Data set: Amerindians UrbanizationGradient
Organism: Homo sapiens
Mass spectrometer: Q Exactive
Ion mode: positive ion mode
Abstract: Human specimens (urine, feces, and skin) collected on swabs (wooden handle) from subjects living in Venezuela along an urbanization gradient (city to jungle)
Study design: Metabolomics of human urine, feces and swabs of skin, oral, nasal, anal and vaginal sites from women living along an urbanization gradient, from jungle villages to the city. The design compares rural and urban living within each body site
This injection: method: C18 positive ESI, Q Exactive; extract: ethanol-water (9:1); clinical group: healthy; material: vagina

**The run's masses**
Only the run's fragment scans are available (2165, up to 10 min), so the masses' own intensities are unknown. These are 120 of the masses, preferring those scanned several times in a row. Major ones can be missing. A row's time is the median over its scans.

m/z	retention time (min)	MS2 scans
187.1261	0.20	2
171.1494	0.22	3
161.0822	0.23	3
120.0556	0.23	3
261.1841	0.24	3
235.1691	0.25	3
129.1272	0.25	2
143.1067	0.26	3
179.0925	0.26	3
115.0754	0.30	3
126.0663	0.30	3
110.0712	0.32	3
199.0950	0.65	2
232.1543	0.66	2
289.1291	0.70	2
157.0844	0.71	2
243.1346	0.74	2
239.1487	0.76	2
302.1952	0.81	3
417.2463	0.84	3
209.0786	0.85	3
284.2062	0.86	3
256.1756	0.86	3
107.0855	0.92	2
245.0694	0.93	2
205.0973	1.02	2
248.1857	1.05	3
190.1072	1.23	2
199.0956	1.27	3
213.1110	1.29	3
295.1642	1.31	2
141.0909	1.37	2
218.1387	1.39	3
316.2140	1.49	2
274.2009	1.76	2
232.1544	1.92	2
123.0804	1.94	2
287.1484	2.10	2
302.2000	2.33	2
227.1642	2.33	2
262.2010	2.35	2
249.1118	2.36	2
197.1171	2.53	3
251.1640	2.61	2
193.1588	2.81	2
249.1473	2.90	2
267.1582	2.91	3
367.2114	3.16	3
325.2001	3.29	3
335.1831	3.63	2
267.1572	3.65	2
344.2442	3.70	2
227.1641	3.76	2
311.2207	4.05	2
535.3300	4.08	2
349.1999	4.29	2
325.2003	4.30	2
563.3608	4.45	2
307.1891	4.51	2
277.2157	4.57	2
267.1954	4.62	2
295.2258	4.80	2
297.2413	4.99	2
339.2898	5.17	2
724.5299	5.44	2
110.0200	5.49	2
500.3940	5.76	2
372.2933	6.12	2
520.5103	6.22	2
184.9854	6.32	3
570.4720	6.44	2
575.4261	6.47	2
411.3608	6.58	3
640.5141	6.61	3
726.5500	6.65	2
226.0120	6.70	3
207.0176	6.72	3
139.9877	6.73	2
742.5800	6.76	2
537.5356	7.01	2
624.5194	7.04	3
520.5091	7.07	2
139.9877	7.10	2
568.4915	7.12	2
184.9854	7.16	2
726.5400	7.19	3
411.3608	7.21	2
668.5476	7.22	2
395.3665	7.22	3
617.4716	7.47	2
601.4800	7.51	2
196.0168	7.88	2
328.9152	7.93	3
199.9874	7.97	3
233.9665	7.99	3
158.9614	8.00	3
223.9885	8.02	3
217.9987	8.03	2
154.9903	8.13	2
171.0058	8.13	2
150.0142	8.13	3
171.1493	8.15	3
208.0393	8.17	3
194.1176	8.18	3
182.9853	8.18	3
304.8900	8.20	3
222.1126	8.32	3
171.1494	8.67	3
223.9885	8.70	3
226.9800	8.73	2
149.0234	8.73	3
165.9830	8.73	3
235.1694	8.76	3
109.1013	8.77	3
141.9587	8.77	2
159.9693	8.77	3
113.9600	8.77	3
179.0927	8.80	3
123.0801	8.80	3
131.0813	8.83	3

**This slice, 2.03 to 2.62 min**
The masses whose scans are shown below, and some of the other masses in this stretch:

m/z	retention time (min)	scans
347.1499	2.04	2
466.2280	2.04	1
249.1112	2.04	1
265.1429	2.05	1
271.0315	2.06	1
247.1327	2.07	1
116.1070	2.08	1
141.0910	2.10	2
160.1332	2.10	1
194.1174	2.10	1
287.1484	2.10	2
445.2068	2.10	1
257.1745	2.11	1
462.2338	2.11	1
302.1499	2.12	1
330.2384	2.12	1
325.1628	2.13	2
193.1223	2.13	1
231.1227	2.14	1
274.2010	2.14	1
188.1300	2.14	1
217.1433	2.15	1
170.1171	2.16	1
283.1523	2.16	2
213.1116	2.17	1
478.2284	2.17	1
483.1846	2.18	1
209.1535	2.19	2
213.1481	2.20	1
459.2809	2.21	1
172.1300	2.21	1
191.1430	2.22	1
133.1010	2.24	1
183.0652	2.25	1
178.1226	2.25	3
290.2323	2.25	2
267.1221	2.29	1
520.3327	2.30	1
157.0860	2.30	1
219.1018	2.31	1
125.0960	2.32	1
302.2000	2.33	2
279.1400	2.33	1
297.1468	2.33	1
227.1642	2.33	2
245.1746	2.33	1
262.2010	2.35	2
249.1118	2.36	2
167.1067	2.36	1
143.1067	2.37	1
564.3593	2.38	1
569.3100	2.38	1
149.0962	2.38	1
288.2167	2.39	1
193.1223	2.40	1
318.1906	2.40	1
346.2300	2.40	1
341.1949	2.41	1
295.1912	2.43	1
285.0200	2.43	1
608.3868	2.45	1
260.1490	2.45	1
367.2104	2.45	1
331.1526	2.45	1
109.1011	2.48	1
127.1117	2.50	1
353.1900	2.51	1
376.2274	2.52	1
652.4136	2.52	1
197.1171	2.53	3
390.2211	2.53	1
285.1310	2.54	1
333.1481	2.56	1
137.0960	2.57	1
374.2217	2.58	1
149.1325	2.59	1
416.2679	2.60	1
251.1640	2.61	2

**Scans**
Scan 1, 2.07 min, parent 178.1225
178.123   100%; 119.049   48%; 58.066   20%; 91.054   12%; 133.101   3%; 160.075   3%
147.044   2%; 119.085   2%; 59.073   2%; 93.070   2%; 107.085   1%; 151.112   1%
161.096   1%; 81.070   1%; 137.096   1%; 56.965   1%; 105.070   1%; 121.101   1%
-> Ion formula C11H16NO+; adduct and structure open.
Possible structures for C11H16NO [M]+ (probability): 0.16 (2-formylphenyl)methyl-trimethylazanium, C[N+](C)(C)Cc1ccccc1C=O | 0.09 trimethyl(phenacyl)azanium, C[N+](C)(C)CC(=O)c1ccccc1 | 0.06 (3-formylphenyl)methyl-trimethylazanium, C[N+](C)(C)Cc1cccc(C=O)c1 | 0.69 other
Peaks: 178.123: C11H16NO+ precursor | 119.085: C9H11+ (C2H5NO lost) | 119.049: C8H7O+ (C3H9N lost) | 91.054: C7H7+ (C4H9NO lost) | 58.066: C3H8N+

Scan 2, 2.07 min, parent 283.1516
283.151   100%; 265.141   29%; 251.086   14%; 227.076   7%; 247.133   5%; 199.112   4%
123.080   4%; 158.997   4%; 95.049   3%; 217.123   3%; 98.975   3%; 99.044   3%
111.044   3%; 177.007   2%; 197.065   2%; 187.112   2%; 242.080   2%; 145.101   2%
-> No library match. No formula scored well. Mass differences fit H2O to 265.141. Small ions: 145.101 C11H13+.

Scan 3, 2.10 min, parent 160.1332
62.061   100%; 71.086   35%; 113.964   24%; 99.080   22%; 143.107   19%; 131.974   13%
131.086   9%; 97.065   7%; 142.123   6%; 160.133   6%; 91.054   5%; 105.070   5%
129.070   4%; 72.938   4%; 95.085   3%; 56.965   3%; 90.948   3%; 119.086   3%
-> Ion formula C8H18NO2+; adduct and structure open. Likely class: Organonitrogen compounds.
Peaks: 160.133: C8H18NO2+ precursor | 143.107: C8H15O2+ (NH3 lost) | 142.123: C8H16NO+ (H2O lost) | 99.080: C6H11O+ (C2H7NO lost) | 97.065: C6H9O+ | 71.086: C5H11+ (C3H7NO2 lost) | 62.061: C2H8NO+ (C6H10O lost)

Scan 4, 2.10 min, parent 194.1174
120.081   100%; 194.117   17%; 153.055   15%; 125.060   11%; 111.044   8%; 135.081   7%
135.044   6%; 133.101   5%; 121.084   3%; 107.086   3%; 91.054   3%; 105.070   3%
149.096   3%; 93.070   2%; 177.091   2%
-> [M+H]+ of C11H15NO2; best candidate, uncertain: Ethyl L-phenylalanate, CCOC(=O)C(N)Cc1ccccc1.
Possible structures for C11H15NO2 [M+H]+ (probability): 0.69 Ethyl L-phenylalanate, CCOC(=O)C(N)Cc1ccccc1 | 0.31 other
Peaks: 194.117: C11H16NO2+ precursor | 135.081: C9H11O+ (C2H5NO lost) | 135.044: C8H7O2+ (C3H9N lost) | 125.060: C7H9O2+ (C4H7N lost) | 120.081: C8H10N+ (C3H6O2 lost) | 111.044: C6H7O2+ (C5H9N lost)

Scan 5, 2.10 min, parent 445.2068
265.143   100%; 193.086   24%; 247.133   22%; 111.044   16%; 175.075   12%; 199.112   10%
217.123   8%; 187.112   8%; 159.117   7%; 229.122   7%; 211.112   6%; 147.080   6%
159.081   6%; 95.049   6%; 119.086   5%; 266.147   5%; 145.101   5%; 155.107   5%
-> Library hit: OC1(C=CC(C)=CC(=O)O)C2(C)COC1(C)CC(OC1OC(CO)C(O)C(O)C1O)C2; C21H32O10; [M+H]+. Regioisomers cannot be ruled out by MS2. Compound class: Lipids and lipid-like molecules > Prenol lipids.
Peaks: 265.143: C15H21O4+ | 247.133: C15H19O3+ | 229.122: C15H17O2+ | 217.123: C14H17O2+ | 211.112: C15H15O+ | 199.112: C14H15O+ | 193.086: C11H13O3+ | 187.112: C13H15O+ | 175.075: C11H11O2+ | 159.117: C12H15+ | 159.081: C11H11O+ | 147.080: C10H11O+ | 145.101: C11H13+ | 119.086: C9H11+ | 111.044: C6H7O2+ | 95.049: C6H7O+

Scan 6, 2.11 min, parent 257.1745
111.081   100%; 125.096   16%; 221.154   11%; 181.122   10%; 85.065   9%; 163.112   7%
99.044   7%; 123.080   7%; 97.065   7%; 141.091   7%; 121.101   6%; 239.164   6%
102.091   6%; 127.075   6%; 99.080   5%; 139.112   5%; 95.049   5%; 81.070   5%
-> Ion formula C14H25O4+; adduct and structure open.
Peaks: 239.164: C14H23O3+ (H2O lost) | 221.154: C14H21O2+ (2 H2O lost) | 181.122: C11H17O2+ (C3H8O2 lost) | 163.112: C11H15O+ | 141.091: C8H13O2+ | 139.112: C9H15O+ | 127.075: C7H11O2+ | 111.081: C7H11O+ | 99.080: C6H11O+ | 99.044: C5H7O2+ | 97.065: C6H9O+ | 95.049: C6H7O+ | 85.065: C5H9O+ | 81.070: C6H9+

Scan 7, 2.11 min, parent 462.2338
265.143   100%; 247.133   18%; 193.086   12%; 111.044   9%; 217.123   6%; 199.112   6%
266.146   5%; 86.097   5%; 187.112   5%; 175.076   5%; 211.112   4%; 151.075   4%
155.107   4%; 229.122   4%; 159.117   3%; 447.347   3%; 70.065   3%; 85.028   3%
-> Comes out with scan 5, and together they fit one molecule, C21H32O10, as [M+H]+ there and [M+NH4]+ here. The ion is then C21H36NO10+.
Possible structures for C21H32O10 [M+NH4]+ (probability): 0.27 dihydrophaseic acid 4-O-glucoside, CC(C=CC1(O)C2(C)COC1(C)CC(OC1OC(CO)C(O)C(O)C1O)C2)=CC(=O)O | 0.05 CC1C2(OC3OC(CO)C(O)C(O)C3O)CC34CC(=O)OC3(CC(O)C4C)C1(C)CO2 | 0.68 other
Peaks: 265.143: C15H21O4+ | 247.133: C15H19O3+ | 217.123: C14H17O2+ | 211.112: C15H15O+ | 199.112: C14H15O+ | 193.086: C11H13O3+ | 187.112: C13H15O+ | 175.076: C11H11O2+ | 111.044: C6H7O2+

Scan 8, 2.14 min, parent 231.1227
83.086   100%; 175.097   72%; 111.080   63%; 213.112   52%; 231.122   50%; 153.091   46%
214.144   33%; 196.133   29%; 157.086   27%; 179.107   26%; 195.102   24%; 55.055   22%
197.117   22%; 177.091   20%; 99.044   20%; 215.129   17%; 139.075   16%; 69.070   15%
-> Ion formula C11H19O5+; adduct and structure open.
Possible structures for C11H18O5 [M+H]+ (probability): 0.10 8-(oxiran-2-ylmethoxy)-8-oxooctanoic acid, O=C(O)CCCCCCC(=O)OCC1CO1 | 0.90 other
Peaks: 231.122: C11H19O5+ precursor | 213.112: C11H17O4+ (H2O lost) | 195.102: C11H15O3+ (2 H2O lost) | 177.091: C11H13O2+ (3 H2O lost) | 175.097: C8H15O4+ (C3H4O lost) | 157.086: C8H13O3+ (C3H6O2 lost) | 153.091: C9H13O2+ (C2H6O3 lost) | 139.075: C8H11O2+ (C3H8O3 lost) | 111.080: C7H11O+ | 99.044: C5H7O2+ | 83.086: C6H11+ | 69.070: C5H9+ | 55.055: C4H7+

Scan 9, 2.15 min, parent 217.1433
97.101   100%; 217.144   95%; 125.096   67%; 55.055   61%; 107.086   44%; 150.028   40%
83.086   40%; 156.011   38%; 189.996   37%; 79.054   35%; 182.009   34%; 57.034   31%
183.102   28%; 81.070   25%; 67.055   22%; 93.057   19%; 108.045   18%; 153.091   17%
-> Ion formula C11H21O4+; adduct and structure open.
Possible structures for C11H20O4 [M+H]+ (probability): 0.25 Dimethyl azelate, COC(=O)CCCCCCCC(=O)OC | 0.10 azelaic acid monoethyl ester, CCOC(=O)CCCCCCCC(=O)O | 0.65 other
Peaks: 217.144: C11H21O4+ precursor | 183.102: C10H15O3+ | 153.091: C9H13O2+ | 107.086: C8H11+ | 97.101: C7H13+ | 83.086: C6H11+ | 81.070: C6H9+ | 79.054: C6H7+ | 67.055: C5H7+ | 57.034: C3H5O+ | 55.055: C4H7+

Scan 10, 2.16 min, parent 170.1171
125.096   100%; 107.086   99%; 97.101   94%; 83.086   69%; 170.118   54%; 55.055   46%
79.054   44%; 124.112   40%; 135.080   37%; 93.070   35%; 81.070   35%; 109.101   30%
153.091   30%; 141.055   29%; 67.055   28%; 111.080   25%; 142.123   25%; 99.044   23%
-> Ion formula C9H16NO2+; adduct and structure open.
Peaks: 170.118: C9H16NO2+ precursor | 153.091: C9H13O2+ (NH3 lost) | 142.123: C8H16NO+ (CO lost) | 135.080: C9H11O+ (H2O + NH3 lost) | 124.112: C8H14N+ (CH2O2 lost) | 111.080: C7H11O+ (C2H5NO lost) | 109.101: C8H13+ (CH3NO2 lost) | 107.086: C8H11+ (CH5NO2 lost) | 99.044: C5H7O2+ (C4H9N lost) | 97.101: C7H13+ (C2H3NO2 lost) | 93.070: C7H9+ (C2H7NO2 lost) | 83.086: C6H11+ (C3H5NO2 lost) | 81.070: C6H9+ (C3H7NO2 lost) | 79.054: C6H7+ (C3H9NO2 lost) | 67.055: C5H7+ | 55.055: C4H7+

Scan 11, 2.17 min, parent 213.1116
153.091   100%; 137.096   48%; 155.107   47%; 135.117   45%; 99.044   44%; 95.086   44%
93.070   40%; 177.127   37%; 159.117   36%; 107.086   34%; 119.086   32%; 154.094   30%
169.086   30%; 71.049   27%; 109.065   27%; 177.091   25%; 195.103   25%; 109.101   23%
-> Ion C11H17O4+, likely [M+H]+ of C11H16O4; structure open.
Peaks: 195.103: C11H15O3+ (H2O lost) | 177.091: C11H13O2+ (2 H2O lost) | 169.086: C9H13O3+ (C2H4O lost) | 155.107: C9H15O2+ (C2H2O2 lost) | 153.091: C9H13O2+ (C2H4O2 lost) | 137.096: C9H13O+ (C2H4O3 lost) | 135.117: C10H15+ (CH2O4 lost) | 119.086: C9H11+ (C2H6O4 lost) | 109.101: C8H13+ | 109.065: C7H9O+ | 107.086: C8H11+ | 99.044: C5H7O2+ | 95.086: C7H11+ | 93.070: C7H9+ | 71.049: C4H7O+

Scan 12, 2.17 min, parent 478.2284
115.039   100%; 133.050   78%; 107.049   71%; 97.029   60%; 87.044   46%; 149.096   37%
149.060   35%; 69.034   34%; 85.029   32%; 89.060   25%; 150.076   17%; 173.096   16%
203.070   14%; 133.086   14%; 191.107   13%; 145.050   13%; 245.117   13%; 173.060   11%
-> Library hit: CC(CCc1ccc(O)cc1)OC1OC(COC2OCC(O)(CO)C2O)C(O)C(O)C1O; C21H32O11; [M+NH4]+. Stereochemistry is not determined.
Peaks: 245.117: C15H17O3+ | 203.070: C12H11O3+ | 191.107: C12H15O2+ | 173.096: C12H13O+ | 173.060: C11H9O2+ | 150.076: C5H12NO4+ | 149.096: C10H13O+ | 149.060: C9H9O2+ | 145.050: C6H9O4+ | 133.050: C5H9O4+ | 115.039: C5H7O3+ | 107.049: C7H7O+ | 97.029: C5H5O2+ | 87.044: C4H7O2+ | 85.029: C4H5O2+ | 69.034: C4H5O+

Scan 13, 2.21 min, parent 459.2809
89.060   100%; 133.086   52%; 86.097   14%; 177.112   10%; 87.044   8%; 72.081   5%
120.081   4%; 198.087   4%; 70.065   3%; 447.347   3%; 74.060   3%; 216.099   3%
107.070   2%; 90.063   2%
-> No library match. No formula scored well. Small ions: 89.060 C4H9O2+, 87.044 C4H7O2+, 86.097 C5H12N+. Commonly read as 89.060 (polyethylene glycol unit), though other structures fit.

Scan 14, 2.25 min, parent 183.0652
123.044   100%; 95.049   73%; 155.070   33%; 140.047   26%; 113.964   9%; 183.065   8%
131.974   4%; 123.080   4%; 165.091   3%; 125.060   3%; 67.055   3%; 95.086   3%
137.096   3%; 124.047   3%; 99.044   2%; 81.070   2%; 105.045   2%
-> Ion C9H11O4+, likely [M+H]+ of C9H10O4; structure open.
Possible structures for C9H10O4 [M+H]+ (probability): 0.29 Syringaldehyde, COc1cc(C=O)cc(OC)c1O | 0.03 5-hydroxy-2,4-dimethoxybenzaldehyde, COc1cc(OC)c(C=O)cc1O | 0.03 4-hydroxy-2,5-dimethoxybenzaldehyde, COc1cc(C=O)c(OC)cc1O | 0.65 other
Peaks: 183.065: C9H11O4+ precursor | 155.070: C8H11O3+ (CO lost) | 140.047: C7H8O3+• | 123.044: C7H7O2+ (C2H4O2 lost) | 95.049: C6H7O+ (C3H4O3 lost)

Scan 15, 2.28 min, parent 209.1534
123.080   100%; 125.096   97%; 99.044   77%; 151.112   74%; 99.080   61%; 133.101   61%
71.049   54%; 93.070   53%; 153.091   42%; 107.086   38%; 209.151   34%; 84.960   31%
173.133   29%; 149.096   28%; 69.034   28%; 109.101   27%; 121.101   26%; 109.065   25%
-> Ion formula C13H21O2+; adduct and structure open.
Peaks: 209.151: C13H21O2+ precursor | 173.133: C13H17+ (2 H2O lost) | 153.091: C9H13O2+ (C4H8 lost) | 151.112: C10H15O+ (C3H6O lost) | 149.096: C10H13O+ (C3H8O lost) | 109.101: C8H13+ | 109.065: C7H9O+ | 107.086: C8H11+ | 99.080: C6H11O+ | 99.044: C5H7O2+ | 93.070: C7H9+ | 71.049: C4H7O+ | 69.034: C4H5O+

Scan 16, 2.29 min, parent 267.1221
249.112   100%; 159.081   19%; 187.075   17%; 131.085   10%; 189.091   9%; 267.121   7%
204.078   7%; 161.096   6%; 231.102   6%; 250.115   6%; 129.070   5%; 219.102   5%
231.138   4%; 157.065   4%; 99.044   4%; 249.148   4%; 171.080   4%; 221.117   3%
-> Ion formula C14H19O5+; adduct and structure open.
Peaks: 267.121: C14H19O5+ precursor | 249.112: C14H17O4+ (H2O lost) | 231.102: C14H15O3+ (2 H2O lost) | 219.102: C13H15O3+ (CH4O2 lost) | 189.091: C12H13O2+ (C2H6O3 lost) | 187.075: C12H11O2+ | 161.096: C11H13O+ | 159.081: C11H11O+ | 131.085: C10H11+ | 129.070: C10H9+

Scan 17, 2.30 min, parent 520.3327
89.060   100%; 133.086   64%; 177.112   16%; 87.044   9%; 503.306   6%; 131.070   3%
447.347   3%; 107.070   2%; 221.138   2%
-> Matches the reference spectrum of undecaethylene glycol. Formula C22H46O12, ion [M+NH4]+, structure OCCOCCOCCOCCOCCOCCOCCOCCOCCOCCOCCO. Class: Organic oxygen compounds > Organooxygen compounds.
Peaks: 503.306: C22H47O12+ (NH3 lost) | 221.138: C10H21O5+ | 177.112: C8H17O4+ | 131.070: C6H11O3+ | 89.060: C4H9O2+ | 87.044: C4H7O2+

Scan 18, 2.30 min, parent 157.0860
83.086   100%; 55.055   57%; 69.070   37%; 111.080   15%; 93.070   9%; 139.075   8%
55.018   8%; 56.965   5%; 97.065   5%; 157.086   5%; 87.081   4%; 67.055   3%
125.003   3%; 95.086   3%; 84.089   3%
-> Ion formula C8H13O3+; adduct and structure open.
Peaks: 157.086: C8H13O3+ precursor | 139.075: C8H11O2+ (H2O lost) | 111.080: C7H11O+ (CH2O2 lost) | 97.065: C6H9O+ (C2H4O2 lost) | 93.070: C7H9+ (CH2O2 + H2O lost) | 87.081: C5H11O+ (C3H2O2 lost) | 83.086: C6H11+ (C2H2O3 lost) | 69.070: C5H9+ (C3H4O3 lost) | 55.055: C4H7+ | 55.018: C3H3O+

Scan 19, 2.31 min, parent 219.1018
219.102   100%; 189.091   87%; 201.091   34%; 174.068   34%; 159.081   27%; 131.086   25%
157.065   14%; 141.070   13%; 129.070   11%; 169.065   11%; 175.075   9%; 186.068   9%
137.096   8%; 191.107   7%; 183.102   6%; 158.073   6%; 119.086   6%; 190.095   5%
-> Ion formula C13H15O3+; adduct and structure open.
Peaks: 219.102: C13H15O3+ precursor | 201.091: C13H13O2+ (H2O lost) | 191.107: C12H15O2+ (CO lost) | 189.091: C12H13O2+ (CH2O lost) | 175.075: C11H11O2+ (C2H4O lost) | 174.068: C11H10O2+• | 169.065: C12H9O+ | 159.081: C11H11O+ (C2H4O2 lost) | 157.065: C11H9O+ (C2H6O2 lost) | 141.070: C11H9+ (C2H6O3 lost) | 137.096: C9H13O+ (C4H2O2 lost) | 131.086: C10H11+ (C3H4O3 lost) | 129.070: C10H9+ (C3H6O3 lost) | 119.086: C9H11+

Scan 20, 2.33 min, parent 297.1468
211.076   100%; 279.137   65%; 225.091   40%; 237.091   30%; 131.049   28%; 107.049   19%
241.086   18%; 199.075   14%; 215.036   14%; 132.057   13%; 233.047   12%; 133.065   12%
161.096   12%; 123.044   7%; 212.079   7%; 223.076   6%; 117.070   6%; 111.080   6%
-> Ion C19H21O3+, likely [M+H]+ of C19H20O3; structure open.
Possible structures for C19H20O3 [M+H]+ (probability): 0.06 Acerogenin L, O=C1CCCCc2ccc(cc2)Oc2cc(ccc2O)CC1 | 0.04 Oc1ccc2cc1Oc1ccc(cc1)CCC(O)CCC=C2 (in silico) | 0.90 other
Peaks: 279.137: C19H19O2+ (H2O lost) | 241.086: C15H13O3+ (C4H8 lost) | 237.091: C16H13O2+ (C3H8O lost) | 225.091: C15H13O2+ (C4H8O lost) | 223.076: C15H11O2+ (C4H10O lost) | 211.076: C14H11O2+ (C5H10O lost) | 199.075: C13H11O2+ (C6H10O lost) | 161.096: C11H13O+ | 133.065: C9H9O+ | 132.057: C9H8O+• | 131.049: C9H7O+ | 123.044: C7H7O2+ | 117.070: C9H9+ | 111.080: C7H11O+ | 107.049: C7H7O+

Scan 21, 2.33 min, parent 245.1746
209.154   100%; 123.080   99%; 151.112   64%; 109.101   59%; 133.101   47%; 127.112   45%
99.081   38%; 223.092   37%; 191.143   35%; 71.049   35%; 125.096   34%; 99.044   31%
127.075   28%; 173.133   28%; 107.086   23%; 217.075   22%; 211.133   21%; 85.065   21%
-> Ion C13H25O4+, likely [M+H]+ of C13H24O4; structure open.
Peaks: 211.133: C12H19O3+ | 209.154: C13H21O2+ (2 H2O lost) | 191.143: C13H19O+ (3 H2O lost) | 173.133: C13H17+ | 151.112: C10H15O+ | 127.112: C8H15O+ | 127.075: C7H11O2+ | 109.101: C8H13+ | 107.086: C8H11+ | 99.081: C6H11O+ | 99.044: C5H7O2+ | 85.065: C5H9O+ | 71.049: C4H7O+

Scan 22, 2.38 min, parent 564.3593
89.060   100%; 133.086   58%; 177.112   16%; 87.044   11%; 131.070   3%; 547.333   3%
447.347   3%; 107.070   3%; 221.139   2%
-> [M+NH4]+ of dodecaethylene glycol (C24H50O13); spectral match. C(CO)OCCOCCOCCOCCOCCOCCOCCOCCOCCOCCOCCO. (Organic oxygen compounds / Organooxygen compounds).
Peaks: 547.333: C24H51O13+ (NH3 lost) | 221.139: C10H21O5+ | 177.112: C8H17O4+ | 131.070: C6H11O3+ | 89.060: C4H9O2+ | 87.044: C4H7O2+

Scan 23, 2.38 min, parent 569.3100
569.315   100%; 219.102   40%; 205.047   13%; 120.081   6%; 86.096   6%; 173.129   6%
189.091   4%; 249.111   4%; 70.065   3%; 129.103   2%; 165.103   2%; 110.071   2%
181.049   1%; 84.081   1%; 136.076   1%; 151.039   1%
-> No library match. No formula scored well. Small ions: 129.103 C6H13N2O+, 120.081 C8H10N+, 86.096 C5H12N+, 70.065 C4H8N+. Commonly read as 120.081 (phenylalanine immonium), 86.096 (leucine or isoleucine immonium), though other structures fit.

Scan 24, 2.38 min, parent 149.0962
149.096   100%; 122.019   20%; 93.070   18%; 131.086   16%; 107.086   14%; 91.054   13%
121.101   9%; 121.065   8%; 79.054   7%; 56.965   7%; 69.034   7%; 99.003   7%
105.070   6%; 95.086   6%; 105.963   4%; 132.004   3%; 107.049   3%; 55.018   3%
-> Ion formula C10H13O+; adduct and structure open.
Peaks: 149.096: C10H13O+ precursor | 131.086: C10H11+ (H2O lost) | 121.065: C8H9O+ (C2H4 lost) | 107.086: C8H11+ (C2H2O lost) | 107.049: C7H7O+ (C3H6 lost) | 105.070: C8H9+ (C2H4O lost) | 95.086: C7H11+ (C3H2O lost) | 93.070: C7H9+ (C3H4O lost) | 91.054: C7H7+ (C3H6O lost) | 79.054: C6H7+ (C4H6O lost) | 69.034: C4H5O+ (C6H8 lost) | 55.018: C3H3O+ (C7H10 lost)

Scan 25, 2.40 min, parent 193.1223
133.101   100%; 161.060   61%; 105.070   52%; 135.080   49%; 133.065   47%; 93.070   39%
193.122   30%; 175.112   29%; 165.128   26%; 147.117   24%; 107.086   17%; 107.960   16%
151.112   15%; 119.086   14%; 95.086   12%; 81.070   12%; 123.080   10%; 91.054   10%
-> Ion formula C12H17O2+; adduct and structure open.
Possible structures for C12H18O3 [M+H-H2O]+ (probability): 0.11 Jasmonic acid, CCC=CCC1C(=O)CCC1CC(=O)O | 0.89 other
Peaks: 193.122: C12H17O2+ precursor | 175.112: C12H15O+ (H2O lost) | 165.128: C11H17O+ (CO lost) | 151.112: C10H15O+ (C2H2O lost) | 147.117: C11H15+ (CH2O2 lost) | 135.080: C9H11O+ (C3H6O lost) | 133.065: C9H9O+ (C3H8O lost) | 119.086: C9H11+ (C3H6O2 lost) | 107.086: C8H11+ (C4H6O2 lost) | 105.070: C8H9+ (C4H8O2 lost) | 95.086: C7H11+ (C5H6O2 lost) | 93.070: C7H9+ | 91.054: C7H7+ | 81.070: C6H9+

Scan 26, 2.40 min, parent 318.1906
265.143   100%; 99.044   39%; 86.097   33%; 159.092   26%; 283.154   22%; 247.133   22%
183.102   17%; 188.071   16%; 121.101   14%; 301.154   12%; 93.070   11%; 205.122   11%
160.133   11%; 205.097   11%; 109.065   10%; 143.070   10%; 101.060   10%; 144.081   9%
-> Ion formula probably C15H28NO6+. A better scan would help confirm this.
Peaks: 283.154: C15H23O5+ (H2O + NH3 lost) | 265.143: C15H21O4+ (2 H2O + NH3 lost) | 247.133: C15H19O3+ | 205.122: C13H17O2+ | 183.102: C10H15O3+ | 160.133: C8H18NO2+ | 143.070: C7H11O3+ | 109.065: C7H9O+ | 101.060: C5H9O2+ | 99.044: C5H7O2+ | 93.070: C7H9+

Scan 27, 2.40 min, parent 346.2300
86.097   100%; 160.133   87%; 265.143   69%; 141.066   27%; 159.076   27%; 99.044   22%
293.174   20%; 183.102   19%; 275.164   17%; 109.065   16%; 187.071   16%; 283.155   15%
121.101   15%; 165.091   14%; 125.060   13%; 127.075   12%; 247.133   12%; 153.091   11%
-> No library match. No formula scored well. Small ions: 141.066 C6H9N2O2+, 86.097 C5H12N+. Commonly read as 86.097 (leucine or isoleucine immonium), though other structures fit.

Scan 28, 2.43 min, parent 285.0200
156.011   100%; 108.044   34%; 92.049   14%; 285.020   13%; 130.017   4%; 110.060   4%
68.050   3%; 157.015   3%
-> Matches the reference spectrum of Sulfachloropyridazine. Formula C10H9ClN4O2S, ion [M+H]+, structure Nc1ccc(S(=O)(=O)Nc2ccc(Cl)nn2)cc1. The isomer Sulfaclozine (Nc1ccc(S(=O)(=O)Nc2cncc(Cl)n2)cc1) fits about as well. (Benzenoids / Benzene and substituted derivatives).
Peaks: 285.020: C10H10ClN4O2S+ precursor | 156.011: C6H6NO2S+ | 130.017: C4H5ClN3+ | 110.060: C6H8NO+ | 108.044: C6H6NO+ | 92.049: C6H6N+ | 68.050: C4H6N+

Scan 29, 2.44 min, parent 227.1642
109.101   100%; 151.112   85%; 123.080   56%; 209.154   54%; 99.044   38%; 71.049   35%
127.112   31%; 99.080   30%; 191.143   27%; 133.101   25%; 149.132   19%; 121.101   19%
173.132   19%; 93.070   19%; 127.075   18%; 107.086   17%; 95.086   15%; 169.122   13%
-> Elutes with scan 21, and the two masses fit one molecule, C13H24O4, as [M+H]+ there and [M+H-H2O]+ here. So this ion is probably C13H23O3+.
Peaks: 209.154: C13H21O2+ (H2O lost) | 191.143: C13H19O+ (2 H2O lost) | 173.132: C13H17+ (3 H2O lost) | 169.122: C10H17O2+ (C3H6O lost) | 151.112: C10H15O+ (C3H8O2 lost) | 149.132: C11H17+ (C2H6O3 lost) | 127.112: C8H15O+ | 127.075: C7H11O2+ | 109.101: C8H13+ | 107.086: C8H11+ | 99.044: C5H7O2+ | 95.086: C7H11+ | 93.070: C7H9+ | 71.049: C4H7O+

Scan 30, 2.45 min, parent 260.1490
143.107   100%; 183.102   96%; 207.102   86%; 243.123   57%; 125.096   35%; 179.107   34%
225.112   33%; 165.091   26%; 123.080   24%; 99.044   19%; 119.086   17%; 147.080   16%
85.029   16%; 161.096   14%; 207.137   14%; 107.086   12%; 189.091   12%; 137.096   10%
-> Ion C12H22NO5+, likely [M+NH4]+ of C12H18O5; structure open.
Peaks: 243.123: C12H19O5+ (NH3 lost) | 225.112: C12H17O4+ (H2O + NH3 lost) | 207.102: C12H15O3+ (2 H2O + NH3 lost) | 189.091: C12H13O2+ | 183.102: C10H15O3+ (C2H7NO2 lost) | 179.107: C11H15O2+ | 165.091: C10H13O2+ | 161.096: C11H13O+ | 147.080: C10H11O+ | 143.107: C8H15O2+ | 137.096: C9H13O+ | 119.086: C9H11+ | 107.086: C8H11+ | 99.044: C5H7O2+ | 85.029: C4H5O2+

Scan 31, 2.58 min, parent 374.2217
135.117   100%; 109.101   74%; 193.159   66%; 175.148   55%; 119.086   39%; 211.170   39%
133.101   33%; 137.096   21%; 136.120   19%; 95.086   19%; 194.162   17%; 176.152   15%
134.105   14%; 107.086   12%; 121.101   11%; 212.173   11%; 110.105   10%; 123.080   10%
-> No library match. No formula scored well. Small ions: 135.117 C10H15+, 119.086 C9H11+, 109.101 C8H13+, 107.086 C8H11+, 95.086 C7H11+.

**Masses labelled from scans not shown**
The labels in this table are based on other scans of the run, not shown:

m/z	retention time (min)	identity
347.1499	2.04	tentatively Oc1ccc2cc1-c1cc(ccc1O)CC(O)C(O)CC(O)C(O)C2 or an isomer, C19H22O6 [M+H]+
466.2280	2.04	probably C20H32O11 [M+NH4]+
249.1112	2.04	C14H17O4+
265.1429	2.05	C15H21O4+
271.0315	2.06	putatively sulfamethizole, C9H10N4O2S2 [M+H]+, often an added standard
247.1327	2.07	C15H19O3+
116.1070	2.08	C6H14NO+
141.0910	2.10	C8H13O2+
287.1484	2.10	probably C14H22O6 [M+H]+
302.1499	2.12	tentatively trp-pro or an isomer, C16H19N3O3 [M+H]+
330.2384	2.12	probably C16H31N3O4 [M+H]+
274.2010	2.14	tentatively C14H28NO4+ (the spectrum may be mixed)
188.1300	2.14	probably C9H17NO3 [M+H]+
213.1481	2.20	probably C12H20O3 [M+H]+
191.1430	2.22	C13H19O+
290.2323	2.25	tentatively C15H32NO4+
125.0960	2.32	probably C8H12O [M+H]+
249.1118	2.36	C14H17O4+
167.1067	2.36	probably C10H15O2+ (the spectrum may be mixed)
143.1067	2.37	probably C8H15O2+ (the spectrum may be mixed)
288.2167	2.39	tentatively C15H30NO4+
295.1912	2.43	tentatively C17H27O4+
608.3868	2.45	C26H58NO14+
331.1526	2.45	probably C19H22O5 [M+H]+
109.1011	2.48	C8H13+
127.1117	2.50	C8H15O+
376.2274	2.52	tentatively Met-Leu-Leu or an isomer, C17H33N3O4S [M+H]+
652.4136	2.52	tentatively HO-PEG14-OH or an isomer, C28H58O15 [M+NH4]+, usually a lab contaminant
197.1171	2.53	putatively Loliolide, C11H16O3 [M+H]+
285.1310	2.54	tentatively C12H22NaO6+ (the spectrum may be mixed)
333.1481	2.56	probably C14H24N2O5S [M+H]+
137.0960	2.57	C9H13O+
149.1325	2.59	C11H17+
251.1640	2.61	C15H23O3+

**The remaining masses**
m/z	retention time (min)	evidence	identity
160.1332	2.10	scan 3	C8H18NO2+
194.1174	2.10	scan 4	tentatively Ethyl L-phenylalanate, C11H15NO2 [M+H]+
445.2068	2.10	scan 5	putatively CC(C=CC1(O)C2(C)COC1(C)CC(OC1OC(CO)C(O)C(O)C1O)C2)=CC(=O)O or an isomer, C21H32O10 [M+H]+
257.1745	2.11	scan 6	C14H25O4+
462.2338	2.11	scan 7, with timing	probably [M+NH4]+ of the molecule that gives 445.2068 (C21H32O10)
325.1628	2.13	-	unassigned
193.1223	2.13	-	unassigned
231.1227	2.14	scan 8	C11H19O5+
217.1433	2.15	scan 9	C11H21O4+
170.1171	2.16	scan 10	C9H16NO2+
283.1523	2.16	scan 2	unassigned
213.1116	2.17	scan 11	probably C11H16O4 [M+H]+
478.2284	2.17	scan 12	putatively CC(CCc1ccc(O)cc1)OC1OC(COC2OCC(O)(CO)C2O)C(O)C(O)C1O or an isomer, C21H32O11 [M+NH4]+
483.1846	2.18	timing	probably [M+Na]+ of the molecule that gives 478.2284 (C21H32O11)
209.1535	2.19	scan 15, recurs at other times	C13H21O2+ (perhaps background, or a peak's tail)
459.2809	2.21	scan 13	unassigned
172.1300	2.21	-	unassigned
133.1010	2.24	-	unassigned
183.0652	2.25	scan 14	probably C9H10O4 [M+H]+
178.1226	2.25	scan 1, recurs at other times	C11H16NO+ (perhaps background, or a peak's tail)
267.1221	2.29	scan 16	C14H19O5+
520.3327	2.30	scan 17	putatively undecaethylene glycol, C22H46O12 [M+NH4]+, usually a lab contaminant
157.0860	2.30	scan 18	C8H13O3+
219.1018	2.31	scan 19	C13H15O3+
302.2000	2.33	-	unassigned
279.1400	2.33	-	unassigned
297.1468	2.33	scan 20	probably C19H20O3 [M+H]+
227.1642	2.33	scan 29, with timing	probably [M+H-H2O]+ of the molecule that gives 245.1746 (C13H24O4)
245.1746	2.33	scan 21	probably C13H24O4 [M+H]+
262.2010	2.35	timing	probably [M+NH4]+ of the molecule that gives 245.1746 (C13H24O4)
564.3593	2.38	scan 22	putatively dodecaethylene glycol, C24H50O13 [M+NH4]+, usually a lab contaminant
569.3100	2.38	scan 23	unassigned
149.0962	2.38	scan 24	C10H13O+
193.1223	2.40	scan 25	C12H17O2+
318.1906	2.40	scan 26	tentatively C15H28NO6+
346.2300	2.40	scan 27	unassigned
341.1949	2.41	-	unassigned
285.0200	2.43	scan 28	putatively Sulfachloropyridazine or an isomer, C10H9ClN4O2S [M+H]+, often an added standard
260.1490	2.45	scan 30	probably C12H18O5 [M+NH4]+
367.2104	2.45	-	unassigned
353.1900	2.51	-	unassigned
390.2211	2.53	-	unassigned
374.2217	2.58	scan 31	unassigned
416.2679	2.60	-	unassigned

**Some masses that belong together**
- At 2.10 min, 2 masses probably come from one molecule, putatively CC(C=CC1(O)C2(C)COC1(C)CC(OC1OC(CO)C(O)C(O)C1O)C2)=CC(=O)O or an isomer (C21H32O10): 445.2068 [M+H]+ and 462.2338 [M+NH4]+.
- At 2.17 min, 2 masses probably come from one molecule, putatively CC(CCc1ccc(O)cc1)OC1OC(COC2OCC(O)(CO)C2O)C(O)C(O)C1O or an isomer (C21H32O11): 478.2284 [M+NH4]+ and 483.1846 [M+Na]+.
- At 2.33 min, 3 masses probably come from one molecule, C13H24O4: 245.1746 [M+H]+, 262.2010 [M+NH4]+ and 227.1642 [M+H-H2O]+.